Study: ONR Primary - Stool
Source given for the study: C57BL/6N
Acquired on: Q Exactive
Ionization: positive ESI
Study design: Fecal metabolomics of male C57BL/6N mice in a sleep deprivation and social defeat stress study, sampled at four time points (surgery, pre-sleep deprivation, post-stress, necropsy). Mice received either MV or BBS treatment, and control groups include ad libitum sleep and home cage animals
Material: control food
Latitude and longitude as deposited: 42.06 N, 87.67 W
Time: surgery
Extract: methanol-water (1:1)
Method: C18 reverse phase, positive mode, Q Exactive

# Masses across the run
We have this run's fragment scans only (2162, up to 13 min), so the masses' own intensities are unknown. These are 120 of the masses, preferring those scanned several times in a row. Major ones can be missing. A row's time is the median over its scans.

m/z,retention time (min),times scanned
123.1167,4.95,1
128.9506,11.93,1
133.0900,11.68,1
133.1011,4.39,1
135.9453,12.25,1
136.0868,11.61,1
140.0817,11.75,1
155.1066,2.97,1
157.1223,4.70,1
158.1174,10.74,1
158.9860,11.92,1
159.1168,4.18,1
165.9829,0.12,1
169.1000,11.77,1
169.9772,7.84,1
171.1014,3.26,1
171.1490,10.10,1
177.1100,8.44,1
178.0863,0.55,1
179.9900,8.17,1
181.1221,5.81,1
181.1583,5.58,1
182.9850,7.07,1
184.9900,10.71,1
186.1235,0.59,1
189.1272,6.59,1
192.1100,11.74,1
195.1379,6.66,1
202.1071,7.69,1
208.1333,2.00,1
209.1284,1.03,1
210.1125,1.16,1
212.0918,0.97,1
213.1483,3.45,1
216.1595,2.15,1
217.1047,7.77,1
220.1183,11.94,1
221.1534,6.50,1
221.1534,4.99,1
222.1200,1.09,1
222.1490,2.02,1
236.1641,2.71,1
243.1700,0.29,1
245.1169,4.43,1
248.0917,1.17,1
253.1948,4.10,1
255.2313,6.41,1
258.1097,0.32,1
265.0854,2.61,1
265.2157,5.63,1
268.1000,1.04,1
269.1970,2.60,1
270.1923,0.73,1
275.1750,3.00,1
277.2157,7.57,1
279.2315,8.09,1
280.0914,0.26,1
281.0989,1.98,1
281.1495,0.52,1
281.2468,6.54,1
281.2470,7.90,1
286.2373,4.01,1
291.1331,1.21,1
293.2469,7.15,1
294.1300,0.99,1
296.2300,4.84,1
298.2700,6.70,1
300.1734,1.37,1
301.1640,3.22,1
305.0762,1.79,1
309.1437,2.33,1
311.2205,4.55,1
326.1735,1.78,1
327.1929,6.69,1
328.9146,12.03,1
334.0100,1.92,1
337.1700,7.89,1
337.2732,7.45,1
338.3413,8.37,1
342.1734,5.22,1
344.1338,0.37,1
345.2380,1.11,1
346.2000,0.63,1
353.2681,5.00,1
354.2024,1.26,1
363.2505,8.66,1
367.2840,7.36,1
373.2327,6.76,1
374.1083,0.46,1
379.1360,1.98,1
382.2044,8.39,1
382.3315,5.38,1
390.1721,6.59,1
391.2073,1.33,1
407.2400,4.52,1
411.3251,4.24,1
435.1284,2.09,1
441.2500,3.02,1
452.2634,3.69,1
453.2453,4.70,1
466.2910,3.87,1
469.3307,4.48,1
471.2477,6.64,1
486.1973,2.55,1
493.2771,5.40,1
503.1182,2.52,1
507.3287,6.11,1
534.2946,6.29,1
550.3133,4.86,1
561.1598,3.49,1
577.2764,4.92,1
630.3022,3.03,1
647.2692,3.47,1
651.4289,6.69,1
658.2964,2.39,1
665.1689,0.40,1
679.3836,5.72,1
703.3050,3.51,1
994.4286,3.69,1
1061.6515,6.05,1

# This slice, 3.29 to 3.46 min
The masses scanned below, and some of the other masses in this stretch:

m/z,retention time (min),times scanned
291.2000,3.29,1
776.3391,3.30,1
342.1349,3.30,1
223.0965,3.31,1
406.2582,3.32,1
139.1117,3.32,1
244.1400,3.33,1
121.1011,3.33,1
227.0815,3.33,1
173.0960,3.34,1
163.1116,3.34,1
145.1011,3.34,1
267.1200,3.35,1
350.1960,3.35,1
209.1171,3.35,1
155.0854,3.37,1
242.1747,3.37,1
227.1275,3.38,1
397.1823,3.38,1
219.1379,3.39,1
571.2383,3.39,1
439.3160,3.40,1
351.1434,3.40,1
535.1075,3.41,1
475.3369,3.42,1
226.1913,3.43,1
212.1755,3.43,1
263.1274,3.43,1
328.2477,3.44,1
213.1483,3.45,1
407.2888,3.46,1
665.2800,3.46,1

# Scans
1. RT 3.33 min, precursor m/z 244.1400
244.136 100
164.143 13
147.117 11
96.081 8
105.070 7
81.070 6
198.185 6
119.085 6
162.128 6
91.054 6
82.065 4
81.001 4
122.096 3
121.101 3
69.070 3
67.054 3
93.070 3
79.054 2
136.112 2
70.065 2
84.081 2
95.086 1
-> By mass alone: 164.143 C11H18N+, 162.128 C11H16N+, 147.117 C11H15+, 136.112 C9H14N+, 122.096 C8H12N+, 121.101 C9H13+, 119.085 C9H11+, 96.081 C6H10N+, 91.054 C7H7+.

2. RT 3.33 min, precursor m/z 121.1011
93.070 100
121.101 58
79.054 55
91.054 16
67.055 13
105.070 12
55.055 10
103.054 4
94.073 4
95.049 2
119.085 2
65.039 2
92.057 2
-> The ion is C9H13+. Confidence 1.00.
Peak formulas, by exact mass:
  55.055: C4H7+ loss of C5H6
  67.055: C5H7+ loss of C4H6
  79.054: C6H7+ loss of C3H6
  91.054: C7H7+ loss of C2H6
  93.070: C7H9+ loss of C2H4
  105.070: C8H9+ loss of CH4
  121.101: C9H13+ (precursor)

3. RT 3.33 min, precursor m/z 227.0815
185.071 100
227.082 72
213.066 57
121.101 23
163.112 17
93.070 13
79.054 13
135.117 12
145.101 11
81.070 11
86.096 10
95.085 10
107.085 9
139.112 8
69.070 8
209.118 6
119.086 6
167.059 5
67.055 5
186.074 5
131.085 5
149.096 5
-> Likely formula C13H10N2O2 ([M+H]+, ion C13H11N2O2+). Confidence 0.97.
Peak formulas, by exact mass:
  67.055: C5H7+
  79.054: C6H7+
  131.085: C10H11+ loss of C3N2O2
  185.071: C11H9N2O+ loss of C2H2O
  213.066: C12H9N2O2+ loss of CH2
  227.082: C13H11N2O2+ (precursor)
Structure candidates for C13H10N2O2 [M+H]+, most likely first:
  0.42 methyl 9H-pyrido[3,4-b]indole-3-carboxylate, COC(=O)c1cc2c(cn1)[nH]c1ccccc12
  0.16 COC(=O)c1nccc2c1[nH]c1ccccc12
  0.04 methyl 1H-benzo[f]benzimidazole-2-carboxylate, COC(=O)c1nc2cc3ccccc3cc2[nH]1
  0.38 none of these

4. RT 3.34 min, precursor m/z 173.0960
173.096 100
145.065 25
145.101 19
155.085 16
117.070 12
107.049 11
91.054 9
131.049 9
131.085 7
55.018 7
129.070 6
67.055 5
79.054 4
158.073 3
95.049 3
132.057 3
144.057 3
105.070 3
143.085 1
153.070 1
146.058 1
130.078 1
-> The ion is C12H13O+. Confidence 1.00.
Peak formulas, by exact mass:
  55.018: C3H3O+
  67.055: C5H7+
  79.054: C6H7+ loss of C6H6O
  91.054: C7H7+ loss of C5H6O
  95.049: C6H7O+ loss of C6H6
  105.070: C8H9+ loss of C4H4O
  107.049: C7H7O+ loss of C5H6
  117.070: C9H9+ loss of C3H4O
  129.070: C10H9+ loss of C2H4O
  131.049: C9H7O+ loss of C3H6
  131.085: C10H11+ loss of C2H2O
  132.057: C9H8O+•
  143.085: C11H11+ loss of CH2O
  144.057: C10H8O+•
  145.065: C10H9O+ loss of C2H4
  145.101: C11H13+ loss of CO
  155.085: C12H11+ loss of H2O
  158.073: C11H10O+•
  173.096: C12H13O+ (precursor)

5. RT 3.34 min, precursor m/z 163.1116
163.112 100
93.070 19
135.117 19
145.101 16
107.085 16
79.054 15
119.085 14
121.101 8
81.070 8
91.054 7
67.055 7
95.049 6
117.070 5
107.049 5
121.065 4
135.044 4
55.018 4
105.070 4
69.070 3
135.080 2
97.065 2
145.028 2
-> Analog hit: Dihydrojasmonic Acid | CCCCCC1C(=O)CCC1CC(=O)O | [M+H-2H2O]+ | delta -14.0157 | -CH2. That gives C11H15O+. The scaffold is a hypothesis.
Peak formulas, by exact mass:
  55.018: C3H3O+
  67.055: C5H7+ loss of C6H8O
  69.070: C5H9+ loss of C6H6O
  79.054: C6H7+ loss of C5H8O
  81.070: C6H9+ loss of C5H6O
  91.054: C7H7+ loss of C4H8O
  93.070: C7H9+ loss of C4H6O
  95.049: C6H7O+ loss of C5H8
  97.065: C6H9O+ loss of C5H6
  105.070: C8H9+ loss of C3H6O
  107.049: C7H7O+ loss of C4H8
  107.085: C8H11+ loss of C3H4O
  117.070: C9H9+ loss of C2H6O
  119.085: C9H11+ loss of C2H4O
  121.065: C8H9O+ loss of C3H6
  121.101: C9H13+ loss of C2H2O
  135.080: C9H11O+ loss of C2H4
  135.117: C10H15+ loss of CO
  145.101: C11H13+ loss of H2O
  163.112: C11H15O+ (precursor)

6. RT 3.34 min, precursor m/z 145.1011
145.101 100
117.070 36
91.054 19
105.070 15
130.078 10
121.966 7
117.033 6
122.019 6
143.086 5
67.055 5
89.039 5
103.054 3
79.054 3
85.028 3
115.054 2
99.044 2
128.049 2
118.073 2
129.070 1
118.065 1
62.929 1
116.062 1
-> The ion is C11H13+. Confidence 1.00.
Peak formulas, by exact mass:
  67.055: C5H7+ loss of C6H6
  79.054: C6H7+ loss of C5H6
  89.039: C7H5+ loss of C4H8
  91.054: C7H7+ loss of C4H6
  103.054: C8H7+ loss of C3H6
  105.070: C8H9+ loss of C3H4
  115.054: C9H7+ loss of C2H6
  117.070: C9H9+ loss of C2H4
  130.078: C10H10+•
  145.101: C11H13+ (precursor)

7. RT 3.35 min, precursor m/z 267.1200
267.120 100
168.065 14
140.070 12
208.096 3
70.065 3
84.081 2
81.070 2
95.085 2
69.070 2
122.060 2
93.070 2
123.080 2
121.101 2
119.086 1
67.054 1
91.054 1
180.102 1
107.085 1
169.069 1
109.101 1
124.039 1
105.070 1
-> By mass alone: 122.060 C7H8NO+, 121.101 C9H13+, 109.101 C8H13+, 107.085 C8H11+, 105.070 C8H9+, 95.085 C7H11+, 93.070 C7H9+, 91.054 C7H7+, 84.081 C5H10N+, 81.070 C6H9+, 70.065 C4H8N+, 69.070 C5H9+, 67.054 C5H7+.

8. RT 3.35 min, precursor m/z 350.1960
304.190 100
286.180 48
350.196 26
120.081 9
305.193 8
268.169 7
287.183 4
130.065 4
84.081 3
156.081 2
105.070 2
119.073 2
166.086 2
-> Likely formula C19H27NO5 ([M+H]+, ion C19H28NO5+). Confidence 0.91. Class: Carboxylic acids and derivatives.
Peak formulas, by exact mass:
  120.081: C8H10N+
  268.169: C18H22NO+
  286.180: C18H24NO2+ loss of CH2O2 + H2O
  304.190: C18H26NO3+ loss of CH2O2
  350.196: C19H28NO5+ (precursor)

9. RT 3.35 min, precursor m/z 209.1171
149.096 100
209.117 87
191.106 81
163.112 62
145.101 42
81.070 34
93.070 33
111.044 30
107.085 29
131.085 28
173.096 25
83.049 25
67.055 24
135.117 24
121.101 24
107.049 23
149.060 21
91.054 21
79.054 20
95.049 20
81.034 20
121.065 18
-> The ion is C12H17O3+. Confidence 1.00.
Peak formulas, by exact mass:
  67.055: C5H7+
  79.054: C6H7+
  81.034: C5H5O+
  81.070: C6H9+
  83.049: C5H7O+
  91.054: C7H7+
  93.070: C7H9+
  95.049: C6H7O+
  107.049: C7H7O+
  107.085: C8H11+
  111.044: C6H7O2+ loss of C6H10O
  121.065: C8H9O+ loss of C4H8O2
  121.101: C9H13+ loss of C3H4O3
  131.085: C10H11+ loss of C2H6O3
  135.117: C10H15+ loss of C2H2O3
  145.101: C11H13+ loss of CH2O2 + H2O
  149.060: C9H9O2+ loss of C3H8O
  149.096: C10H13O+ loss of C2H4O2
  163.112: C11H15O+ loss of CH2O2
  173.096: C12H13O+ loss of 2 H2O
  191.106: C12H15O2+ loss of H2O
  209.117: C12H17O3+ (precursor)

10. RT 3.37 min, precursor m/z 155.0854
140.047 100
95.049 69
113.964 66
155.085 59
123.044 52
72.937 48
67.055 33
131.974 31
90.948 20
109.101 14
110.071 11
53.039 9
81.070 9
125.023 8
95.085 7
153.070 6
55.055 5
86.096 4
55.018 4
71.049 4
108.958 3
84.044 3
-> By mass alone: 53.039 C4H5+.

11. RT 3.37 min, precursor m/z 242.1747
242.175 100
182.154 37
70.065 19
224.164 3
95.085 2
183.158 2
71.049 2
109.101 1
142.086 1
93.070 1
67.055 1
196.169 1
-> Likely formula C13H23NO3 ([M+H]+, ion C13H24NO3+). Confidence 0.76.
Peak formulas, by exact mass:
  70.065: C4H8N+
  71.049: C4H7O+
  95.085: C7H11+
  182.154: C11H20NO+ loss of C2H4O2
  224.164: C13H22NO2+ loss of H2O
  242.175: C13H24NO3+ (precursor)

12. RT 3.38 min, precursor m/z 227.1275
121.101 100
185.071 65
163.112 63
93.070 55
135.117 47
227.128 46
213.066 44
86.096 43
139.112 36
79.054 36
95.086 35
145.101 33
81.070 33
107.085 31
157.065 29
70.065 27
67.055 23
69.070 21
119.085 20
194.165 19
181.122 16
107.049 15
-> Mass differences fit CH2O2 to 181.122, CH2O2 + H2O to 163.112, C5H8O4 to 95.086, C6H10O4 to 81.070. By mass alone: 163.112 C11H15O+, 139.112 C9H15O+, 135.117 C10H15+, 121.101 C9H13+, 119.085 C9H11+, 107.085 C8H11+, 107.049 C7H7O+, 95.086 C7H11+, 93.070 C7H9+, 86.096 C5H12N+, 81.070 C6H9+, 79.054 C6H7+, 70.065 C4H8N+, 69.070 C5H9+, 67.055 C5H7+.

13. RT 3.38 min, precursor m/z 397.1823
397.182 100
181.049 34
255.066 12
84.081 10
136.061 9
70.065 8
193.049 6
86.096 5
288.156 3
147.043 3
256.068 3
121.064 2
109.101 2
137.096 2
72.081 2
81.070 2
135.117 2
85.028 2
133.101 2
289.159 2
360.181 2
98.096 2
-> By mass alone: 136.061 C5H6N5+, 135.117 C10H15+, 133.101 C10H13+, 109.101 C8H13+, 98.096 C6H12N+, 86.096 C5H12N+, 85.028 C4H5O2+, 84.081 C5H10N+, 81.070 C6H9+, 72.081 C4H10N+, 70.065 C4H8N+. Ranked ion formulas (unconfirmed): C16H25N6O6+ 0.15.

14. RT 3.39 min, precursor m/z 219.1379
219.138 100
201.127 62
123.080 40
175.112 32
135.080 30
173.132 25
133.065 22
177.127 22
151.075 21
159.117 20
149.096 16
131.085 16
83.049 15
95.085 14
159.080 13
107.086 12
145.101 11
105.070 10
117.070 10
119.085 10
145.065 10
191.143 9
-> The ion is C14H19O2+. Confidence 1.00.
Peak formulas, by exact mass:
  83.049: C5H7O+
  95.085: C7H11+
  105.070: C8H9+
  107.086: C8H11+
  117.070: C9H9+
  119.085: C9H11+
  123.080: C8H11O+ loss of C6H8O
  131.085: C10H11+ loss of C4H8O2
  133.065: C9H9O+ loss of C5H10O
  135.080: C9H11O+ loss of C5H8O
  145.065: C10H9O+ loss of C4H10O
  145.101: C11H13+ loss of C3H6O2
  149.096: C10H13O+ loss of C4H6O
  151.075: C9H11O2+ loss of C5H8
  159.080: C11H11O+ loss of C3H8O
  159.117: C12H15+ loss of C2H4O2
  173.132: C13H17+ loss of CH2O2
  175.112: C12H15O+ loss of C2H4O
  177.127: C12H17O+ loss of C2H2O
  191.143: C13H19O+ loss of CO
  201.127: C14H17O+ loss of H2O
  219.138: C14H19O2+ (precursor)

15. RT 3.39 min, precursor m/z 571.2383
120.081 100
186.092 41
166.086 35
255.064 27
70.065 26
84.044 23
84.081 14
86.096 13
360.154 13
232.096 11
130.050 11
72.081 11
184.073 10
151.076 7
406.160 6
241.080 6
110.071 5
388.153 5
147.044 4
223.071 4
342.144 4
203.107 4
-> Likely formula C28H34N4O9 ([M+H]+, ion C28H35N4O9+). Confidence 0.93. Class: Carboxylic acids and derivatives.
Peak formulas, by exact mass:
  70.065: C4H8N+
  72.081: C4H10N+
  84.044: C4H6NO+
  84.081: C5H10N+
  86.096: C5H12N+
  110.071: C5H8N3+
  120.081: C8H10N+
  130.050: C5H8NO3+
  147.044: C9H7O2+
  151.076: C9H11O2+
  166.086: C9H12NO2+
  186.092: C12H12NO+
  203.107: C13H15O2+
  223.071: C10H11N2O4+
  232.096: C13H14NO3+
  342.144: C18H20N3O4+
  360.154: C15H24N2O8+•
  406.160: C19H24N3O7+

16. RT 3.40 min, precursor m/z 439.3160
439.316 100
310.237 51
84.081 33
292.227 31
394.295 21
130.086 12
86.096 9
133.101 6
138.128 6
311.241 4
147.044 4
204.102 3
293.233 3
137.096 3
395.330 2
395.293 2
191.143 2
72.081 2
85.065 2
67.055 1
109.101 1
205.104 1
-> Ion formula probably C24H43N2O5+. A better scan would help confirm this. Confidence 0.73.
Peak formulas, by exact mass:
  84.081: C5H10N+
  86.096: C5H12N+
  130.086: C6H12NO2+
  133.101: C10H13+
  137.096: C9H13O+
  138.128: C9H16N+
  147.044: C9H7O2+
  204.102: C12H14NO2+
  292.227: C18H30NO2+
  310.237: C18H32NO3+
  394.295: C23H40NO4+ loss of CH3NO
  439.316: C24H43N2O5+ (precursor)

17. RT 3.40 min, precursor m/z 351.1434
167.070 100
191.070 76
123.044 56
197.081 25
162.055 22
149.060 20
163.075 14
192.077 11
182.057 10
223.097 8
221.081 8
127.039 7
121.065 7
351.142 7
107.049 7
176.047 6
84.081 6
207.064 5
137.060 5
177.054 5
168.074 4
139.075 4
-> Likely formula C18H22O7 ([M+H]+, ion C18H23O7+). Confidence 0.90.
Peak formulas, by exact mass:
  107.049: C7H7O+
  121.065: C8H9O+
  123.044: C7H7O2+
  127.039: C6H7O3+
  137.060: C8H9O2+
  149.060: C9H9O2+
  163.075: C10H11O2+
  167.070: C9H11O3+
  177.054: C10H9O3+
  191.070: C11H11O3+
  192.077: C11H12O3+•
  197.081: C10H13O4+
  221.081: C12H13O4+
  223.097: C12H15O4+
  351.142: C18H23O7+ (precursor)

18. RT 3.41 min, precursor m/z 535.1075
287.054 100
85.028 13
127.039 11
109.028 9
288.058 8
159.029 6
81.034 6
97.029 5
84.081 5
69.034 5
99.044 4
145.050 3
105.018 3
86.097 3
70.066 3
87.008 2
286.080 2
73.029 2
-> [M+H]+ of C24H22O14; probably UNII-Y21Y84KXUM, O=C(O)CC(=O)OCC1OC(Oc2c(-c3ccc(O)cc3)oc3cc(O)cc(O)c3c2=O)C(O)C(O)C1O or a near isomer. Confidence 0.75. Class: Flavonoids.
Peak formulas, by exact mass:
  69.034: C4H5O+
  81.034: C5H5O+
  85.028: C4H5O2+
  97.029: C5H5O2+
  109.028: C6H5O2+
  127.039: C6H7O3+
  159.029: C6H7O5+
  287.054: C15H11O6+

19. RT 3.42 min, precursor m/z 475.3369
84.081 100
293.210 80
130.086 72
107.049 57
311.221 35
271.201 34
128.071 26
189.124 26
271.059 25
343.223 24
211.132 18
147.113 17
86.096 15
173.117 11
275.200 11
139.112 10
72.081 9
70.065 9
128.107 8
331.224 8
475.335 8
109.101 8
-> Ion formula probably C24H47N2O7+. Confidence 0.59.
Peak formulas, by exact mass:
  70.065: C4H8N+
  72.081: C4H10N+
  84.081: C5H10N+
  86.096: C5H12N+
  107.049: C7H7O+
  109.101: C8H13+
  128.071: C6H10NO2+
  128.107: C7H14NO+
  130.086: C6H12NO2+
  139.112: C9H15O+
  147.113: C6H15N2O2+
  173.117: C9H17O3+
  189.124: C8H17N2O3+
  211.132: C12H19O3+
  271.201: C14H27N2O3+
  311.221: C18H31O4+
  331.224: C16H31N2O5+
  343.223: C17H31N2O5+
  475.335: C24H47N2O7+ (precursor)

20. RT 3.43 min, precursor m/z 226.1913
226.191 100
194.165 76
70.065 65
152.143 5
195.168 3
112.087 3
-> Likely formula C12H23N3O ([M+H]+, ion C12H24N3O+). Confidence 0.94.
Peak formulas, by exact mass:
  70.065: C4H8N+
  152.143: C10H18N+ loss of C2H6N2O
  194.165: C11H20N3+ loss of CH4O
  226.191: C12H24N3O+ (precursor)

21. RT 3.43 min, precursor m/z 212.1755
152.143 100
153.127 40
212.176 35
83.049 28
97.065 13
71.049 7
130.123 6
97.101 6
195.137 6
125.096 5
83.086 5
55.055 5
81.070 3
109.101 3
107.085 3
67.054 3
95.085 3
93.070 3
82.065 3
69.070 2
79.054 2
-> Ion formula probably C11H22N3O+. Confidence 0.70.
Peak formulas, by exact mass:
  55.055: C4H7+
  71.049: C4H7O+
  83.049: C5H7O+
  83.086: C6H11+
  97.065: C6H9O+
  97.101: C7H13+
  125.096: C8H13O+ loss of C3H9N3
  130.123: C7H16NO+ loss of C4H6N2
  152.143: C10H18N+ loss of CH4N2O
  153.127: C10H17O+ loss of CH5N3
  212.176: C11H22N3O+ (precursor)

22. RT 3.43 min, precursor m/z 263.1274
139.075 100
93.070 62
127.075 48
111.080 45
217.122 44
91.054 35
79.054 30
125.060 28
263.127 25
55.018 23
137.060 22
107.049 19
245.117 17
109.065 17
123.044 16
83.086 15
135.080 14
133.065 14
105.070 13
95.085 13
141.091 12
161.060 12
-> The ion is C15H19O4+. Confidence 1.00.
Peak formulas, by exact mass:
  55.018: C3H3O+
  79.054: C6H7+
  83.086: C6H11+
  91.054: C7H7+
  93.070: C7H9+
  95.085: C7H11+
  105.070: C8H9+
  107.049: C7H7O+
  109.065: C7H9O+
  111.080: C7H11O+
  123.044: C7H7O2+
  125.060: C7H9O2+
  127.075: C7H11O2+
  133.065: C9H9O+
  135.080: C9H11O+
  137.060: C8H9O2+
  139.075: C8H11O2+
  141.091: C8H13O2+
  161.060: C10H9O2+
  217.122: C14H17O2+ loss of CH2O2
  245.117: C15H17O3+ loss of H2O
  263.127: C15H19O4+ (precursor)

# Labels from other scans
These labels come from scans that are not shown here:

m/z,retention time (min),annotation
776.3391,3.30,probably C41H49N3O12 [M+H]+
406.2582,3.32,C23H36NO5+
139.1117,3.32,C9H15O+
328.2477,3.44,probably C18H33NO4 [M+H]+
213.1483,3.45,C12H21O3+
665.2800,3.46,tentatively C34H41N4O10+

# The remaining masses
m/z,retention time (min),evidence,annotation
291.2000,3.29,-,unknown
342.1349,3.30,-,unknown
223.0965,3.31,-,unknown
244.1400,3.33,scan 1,unknown
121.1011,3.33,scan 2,C9H13+
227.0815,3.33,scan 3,probably C13H10N2O2 [M+H]+
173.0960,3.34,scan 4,C12H13O+
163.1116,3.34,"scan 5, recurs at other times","C11H15O+ (perhaps background, or a peak's tail)"
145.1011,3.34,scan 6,C11H13+
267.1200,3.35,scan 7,unknown
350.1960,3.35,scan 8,probably C19H27NO5 [M+H]+
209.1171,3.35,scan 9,C12H17O3+
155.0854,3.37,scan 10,unknown
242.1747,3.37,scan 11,probably C13H23NO3 [M+H]+
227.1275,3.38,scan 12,unknown
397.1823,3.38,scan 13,unknown
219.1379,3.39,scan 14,C14H19O2+
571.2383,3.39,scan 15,probably C28H34N4O9 [M+H]+
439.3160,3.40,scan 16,tentatively C24H43N2O5+
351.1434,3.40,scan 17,probably C18H22O7 [M+H]+
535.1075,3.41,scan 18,"likely UNII-Y21Y84KXUM or an isomer, C24H22O14 [M+H]+"
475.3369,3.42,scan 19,tentatively C24H47N2O7+
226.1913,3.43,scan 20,probably C12H23N3O [M+H]+
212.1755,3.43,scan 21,tentatively C11H22N3O+
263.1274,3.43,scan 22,C15H19O4+
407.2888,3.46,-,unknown